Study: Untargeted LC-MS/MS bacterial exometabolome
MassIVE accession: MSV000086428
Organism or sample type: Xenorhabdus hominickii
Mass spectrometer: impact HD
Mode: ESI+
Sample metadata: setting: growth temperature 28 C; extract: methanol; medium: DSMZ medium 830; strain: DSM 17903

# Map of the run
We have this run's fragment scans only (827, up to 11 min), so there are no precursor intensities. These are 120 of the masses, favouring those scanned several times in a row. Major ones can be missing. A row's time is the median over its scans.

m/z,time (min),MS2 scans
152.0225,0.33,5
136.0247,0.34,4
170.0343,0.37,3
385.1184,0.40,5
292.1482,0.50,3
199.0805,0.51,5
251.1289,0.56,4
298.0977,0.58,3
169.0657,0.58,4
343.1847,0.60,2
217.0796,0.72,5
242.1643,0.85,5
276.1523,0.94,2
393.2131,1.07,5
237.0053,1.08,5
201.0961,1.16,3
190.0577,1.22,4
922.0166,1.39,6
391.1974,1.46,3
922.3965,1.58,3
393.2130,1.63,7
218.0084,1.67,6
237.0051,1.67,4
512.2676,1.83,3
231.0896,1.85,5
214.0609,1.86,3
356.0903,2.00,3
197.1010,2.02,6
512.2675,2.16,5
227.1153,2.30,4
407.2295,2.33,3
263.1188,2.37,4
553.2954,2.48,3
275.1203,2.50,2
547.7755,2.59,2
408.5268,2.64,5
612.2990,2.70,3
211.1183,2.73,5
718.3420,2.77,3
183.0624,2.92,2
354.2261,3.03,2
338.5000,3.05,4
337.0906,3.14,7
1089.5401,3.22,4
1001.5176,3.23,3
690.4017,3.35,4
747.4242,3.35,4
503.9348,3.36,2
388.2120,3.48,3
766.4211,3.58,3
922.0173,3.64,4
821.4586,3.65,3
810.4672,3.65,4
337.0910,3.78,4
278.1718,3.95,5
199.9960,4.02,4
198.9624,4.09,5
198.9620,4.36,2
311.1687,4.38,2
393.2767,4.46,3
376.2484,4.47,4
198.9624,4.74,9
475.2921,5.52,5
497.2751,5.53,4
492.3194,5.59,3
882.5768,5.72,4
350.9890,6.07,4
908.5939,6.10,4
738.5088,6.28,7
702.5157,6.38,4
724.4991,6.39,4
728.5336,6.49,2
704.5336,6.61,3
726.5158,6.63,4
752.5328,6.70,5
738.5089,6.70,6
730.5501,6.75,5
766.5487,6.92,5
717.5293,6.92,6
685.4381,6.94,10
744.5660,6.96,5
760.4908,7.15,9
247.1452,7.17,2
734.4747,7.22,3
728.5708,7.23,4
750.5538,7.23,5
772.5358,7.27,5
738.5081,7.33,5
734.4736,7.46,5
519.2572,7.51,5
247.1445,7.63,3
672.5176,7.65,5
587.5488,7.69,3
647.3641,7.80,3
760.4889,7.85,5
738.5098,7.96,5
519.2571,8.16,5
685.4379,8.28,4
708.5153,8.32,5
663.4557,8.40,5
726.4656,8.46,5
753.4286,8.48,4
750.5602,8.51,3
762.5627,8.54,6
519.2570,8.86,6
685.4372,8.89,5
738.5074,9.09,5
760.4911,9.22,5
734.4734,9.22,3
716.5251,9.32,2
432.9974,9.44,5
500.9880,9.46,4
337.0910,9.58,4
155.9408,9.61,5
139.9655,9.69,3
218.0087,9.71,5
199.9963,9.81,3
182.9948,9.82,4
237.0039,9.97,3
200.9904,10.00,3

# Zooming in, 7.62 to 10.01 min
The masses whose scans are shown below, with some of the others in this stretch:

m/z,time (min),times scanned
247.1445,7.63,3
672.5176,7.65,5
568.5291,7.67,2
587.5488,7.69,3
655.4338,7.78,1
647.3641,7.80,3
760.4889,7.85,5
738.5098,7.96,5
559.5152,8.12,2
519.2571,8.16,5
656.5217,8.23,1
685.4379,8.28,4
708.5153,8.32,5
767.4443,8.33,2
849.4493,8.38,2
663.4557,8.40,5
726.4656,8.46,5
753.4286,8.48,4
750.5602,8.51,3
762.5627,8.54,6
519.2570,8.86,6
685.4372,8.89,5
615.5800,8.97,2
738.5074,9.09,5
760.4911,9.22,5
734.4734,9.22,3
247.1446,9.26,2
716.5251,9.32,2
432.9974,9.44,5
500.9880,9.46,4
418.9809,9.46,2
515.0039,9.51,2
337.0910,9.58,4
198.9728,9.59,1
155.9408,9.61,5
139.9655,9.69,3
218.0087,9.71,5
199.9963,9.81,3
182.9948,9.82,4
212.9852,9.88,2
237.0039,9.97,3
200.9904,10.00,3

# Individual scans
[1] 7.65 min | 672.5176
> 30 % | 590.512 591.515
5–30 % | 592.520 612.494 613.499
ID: Likely inorganic or metal-containing ion.

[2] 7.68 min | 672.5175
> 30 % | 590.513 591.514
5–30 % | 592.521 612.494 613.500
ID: Likely inorganic or metal-containing ion.

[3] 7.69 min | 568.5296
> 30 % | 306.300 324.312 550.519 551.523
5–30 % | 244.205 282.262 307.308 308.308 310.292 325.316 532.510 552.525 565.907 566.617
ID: Neutral losses: H2O to 550.519, 2 H2O to 532.510. No formula scored well. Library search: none.

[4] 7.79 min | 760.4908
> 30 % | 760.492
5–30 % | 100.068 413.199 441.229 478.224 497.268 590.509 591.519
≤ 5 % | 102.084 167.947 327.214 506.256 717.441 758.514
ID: Tentatively the lipid PE 36:5 (C41H72NO8P, [M+Na]+).
Assigned peaks:
m/z 717.441 C39H67NaO8P+
m/z 760.492 C41H72NNaO8P+ (precursor)

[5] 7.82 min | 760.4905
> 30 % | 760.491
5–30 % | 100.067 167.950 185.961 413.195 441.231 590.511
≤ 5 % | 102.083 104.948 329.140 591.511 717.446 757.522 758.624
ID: Tentative composition C41H72NNaO8P+.

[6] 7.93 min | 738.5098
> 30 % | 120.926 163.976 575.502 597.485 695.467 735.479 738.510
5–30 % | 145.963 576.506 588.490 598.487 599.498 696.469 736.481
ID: Tentatively the lipid PE 36:5 (C41H72NO8P, [M+H]+).
Assigned peaks:
m/z 145.963 C3HNO4P+
m/z 163.976 C3H3NO5P+
m/z 575.502 C37H67O4+
m/z 695.467 C39H68O8P+
m/z 738.510 C41H73NO8P+ (precursor)

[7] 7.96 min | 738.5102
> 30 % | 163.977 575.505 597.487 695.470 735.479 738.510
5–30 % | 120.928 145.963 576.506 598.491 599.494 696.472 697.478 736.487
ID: Tentative composition C41H73NO8P+.
Assigned peaks:
m/z 145.963 C3HNO4P+
m/z 575.505 C37H67O4+
m/z 597.487 C39H65O4+
m/z 695.470 C39H68O8P+
m/z 738.510 C41H73NO8P+ (precursor)

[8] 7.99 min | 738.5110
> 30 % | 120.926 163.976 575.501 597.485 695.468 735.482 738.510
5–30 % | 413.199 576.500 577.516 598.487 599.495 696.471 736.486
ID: Tentative composition C41H73NO8P+.

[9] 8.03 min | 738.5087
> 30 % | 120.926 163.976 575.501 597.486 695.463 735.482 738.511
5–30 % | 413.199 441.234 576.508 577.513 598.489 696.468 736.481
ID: Tentative composition C41H73NO8P+.

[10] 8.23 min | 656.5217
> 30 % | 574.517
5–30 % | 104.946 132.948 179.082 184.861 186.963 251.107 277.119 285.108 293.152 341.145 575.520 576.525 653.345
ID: Likely inorganic or metal-containing ion.

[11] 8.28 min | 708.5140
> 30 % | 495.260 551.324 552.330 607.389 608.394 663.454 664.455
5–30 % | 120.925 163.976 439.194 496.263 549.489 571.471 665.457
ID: Neutral losses: C2H7N to 663.454. Ranked ion formulas (unconfirmed): C37H75NO9P+ 0.10. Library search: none.

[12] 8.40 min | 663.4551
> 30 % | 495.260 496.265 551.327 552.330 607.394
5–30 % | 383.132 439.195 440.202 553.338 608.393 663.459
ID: Tentative composition C42H64O4P+. This ion alone may not settle the call. Some main peaks are unassigned, so the spectrum may be mixed.

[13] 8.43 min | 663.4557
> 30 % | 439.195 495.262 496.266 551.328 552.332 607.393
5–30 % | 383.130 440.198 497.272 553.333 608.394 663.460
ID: Likely Tris(2,4-di-tert-butylphenyl)phosphate, CC(C)(C)c1ccc(OP(=O)(Oc2ccc(C(C)(C)C)cc2C(C)(C)C)Oc2ccc(C(C)(C)C)cc2C(C)(C)C)c(C(C)(C)C)c1 (C42H63O4P, [M+H]+). Class: Organic phosphoric acids and derivatives.
Assigned peaks:
m/z 495.262 C30H40O4P+
m/z 551.328 C34H48O4P+
m/z 607.393 C38H56O4P+
m/z 663.460 C42H64O4P+ (precursor)
Structure candidates for C42H63O4P [M+H]+, most likely first:
Tris(2,4-di-tert-butylphenyl)phosphate, CC(C)(C)c1ccc(OP(=O)(Oc2ccc(C(C)(C)C)cc2C(C)(C)C)Oc2ccc(C(C)(C)C)cc2C(C)(C)C)c(C(C)(C)C)c1: 84%
not listed: 16%

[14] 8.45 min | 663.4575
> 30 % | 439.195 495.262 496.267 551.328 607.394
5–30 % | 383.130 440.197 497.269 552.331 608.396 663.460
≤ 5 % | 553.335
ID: Likely Tris(2,4-di-tert-butylphenyl)phosphate, CC(C)(C)c1ccc(OP(=O)(Oc2ccc(C(C)(C)C)cc2C(C)(C)C)Oc2ccc(C(C)(C)C)cc2C(C)(C)C)c(C(C)(C)C)c1 (C42H63O4P, [M+H]+). Class: Organic phosphoric acids and derivatives.
Assigned peaks:
m/z 495.262 C30H40O4P+
m/z 551.328 C34H48O4P+
m/z 607.394 C38H56O4P+
m/z 663.460 C42H64O4P+ (precursor)
Structure candidates for C42H63O4P [M+H]+, most likely first:
Tris(2,4-di-tert-butylphenyl)phosphate, CC(C)(C)c1ccc(OP(=O)(Oc2ccc(C(C)(C)C)cc2C(C)(C)C)Oc2ccc(C(C)(C)C)cc2C(C)(C)C)c(C(C)(C)C)c1: 84%
not listed: 16%

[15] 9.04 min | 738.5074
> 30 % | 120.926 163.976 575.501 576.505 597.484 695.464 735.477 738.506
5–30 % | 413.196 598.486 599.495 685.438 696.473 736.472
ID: Tentative composition C41H73NO8P+.

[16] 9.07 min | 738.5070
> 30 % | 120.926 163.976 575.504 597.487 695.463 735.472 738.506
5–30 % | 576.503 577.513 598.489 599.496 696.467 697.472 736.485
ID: Tentatively the lipid PE 36:5 (C41H72NO8P, [M+H]+).
Assigned peaks:
m/z 163.976 C3H3NO5P+
m/z 575.504 C37H67O4+
m/z 597.487 C39H65O4+
m/z 695.463 C39H68O8P+
m/z 738.506 C41H73NO8P+ (precursor)

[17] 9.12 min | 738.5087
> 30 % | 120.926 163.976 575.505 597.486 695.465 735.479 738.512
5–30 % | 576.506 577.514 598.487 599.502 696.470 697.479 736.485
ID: Tentative composition C41H73NO8P+.

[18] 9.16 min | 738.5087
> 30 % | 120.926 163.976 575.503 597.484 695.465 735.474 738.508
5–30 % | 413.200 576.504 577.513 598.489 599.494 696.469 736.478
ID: Tentative composition C41H73NO8P+.

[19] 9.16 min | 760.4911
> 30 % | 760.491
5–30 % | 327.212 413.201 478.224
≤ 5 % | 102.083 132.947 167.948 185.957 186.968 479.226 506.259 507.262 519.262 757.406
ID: Tentatively the lipid PE 36:5 (C41H72NO8P, [M+Na]+).

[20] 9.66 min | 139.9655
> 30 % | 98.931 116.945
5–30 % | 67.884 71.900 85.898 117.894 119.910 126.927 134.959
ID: Likely inorganic or metal-containing ion.

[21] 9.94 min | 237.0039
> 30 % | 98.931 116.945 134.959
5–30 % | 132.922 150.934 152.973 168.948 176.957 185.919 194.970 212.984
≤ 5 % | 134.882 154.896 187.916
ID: Likely inorganic or metal-containing ion.

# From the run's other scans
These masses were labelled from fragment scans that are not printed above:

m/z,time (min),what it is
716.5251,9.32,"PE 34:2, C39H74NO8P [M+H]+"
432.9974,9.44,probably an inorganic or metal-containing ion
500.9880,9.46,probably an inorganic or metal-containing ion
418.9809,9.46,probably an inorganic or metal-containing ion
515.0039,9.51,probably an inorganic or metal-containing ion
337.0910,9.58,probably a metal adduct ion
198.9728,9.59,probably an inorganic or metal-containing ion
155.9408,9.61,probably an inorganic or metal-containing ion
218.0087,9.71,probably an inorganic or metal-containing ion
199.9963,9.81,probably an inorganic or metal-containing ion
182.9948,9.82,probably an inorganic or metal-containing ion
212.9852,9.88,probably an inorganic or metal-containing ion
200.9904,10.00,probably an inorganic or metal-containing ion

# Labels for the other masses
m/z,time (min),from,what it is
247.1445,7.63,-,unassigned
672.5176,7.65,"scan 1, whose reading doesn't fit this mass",unassigned
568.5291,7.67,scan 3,unassigned
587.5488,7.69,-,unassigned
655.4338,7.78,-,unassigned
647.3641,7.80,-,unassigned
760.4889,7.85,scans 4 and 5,"tentatively PE 36:5, C41H72NO8P [M+Na]+"
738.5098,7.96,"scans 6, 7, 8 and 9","tentatively PE 36:5, C41H72NO8P [M+H]+"
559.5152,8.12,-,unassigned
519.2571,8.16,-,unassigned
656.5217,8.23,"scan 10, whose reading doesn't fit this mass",unassigned
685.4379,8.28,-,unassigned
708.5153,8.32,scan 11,unassigned
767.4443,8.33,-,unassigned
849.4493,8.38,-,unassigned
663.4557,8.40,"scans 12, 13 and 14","likely Tris(2,4-di-tert-butylphenyl)phosphate, C42H63O4P [M+H]+, usually a lab contaminant"
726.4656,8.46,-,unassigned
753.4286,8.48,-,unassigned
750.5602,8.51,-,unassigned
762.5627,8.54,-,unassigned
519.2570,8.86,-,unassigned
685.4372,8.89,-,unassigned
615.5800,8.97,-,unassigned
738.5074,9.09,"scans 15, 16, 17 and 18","tentatively PE 36:5, C41H72NO8P [M+H]+"
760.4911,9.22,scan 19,"tentatively PE 36:5, C41H72NO8P [M+Na]+"
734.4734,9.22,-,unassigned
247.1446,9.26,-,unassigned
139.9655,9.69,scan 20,probably an inorganic or metal-containing ion
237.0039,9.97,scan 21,probably an inorganic or metal-containing ion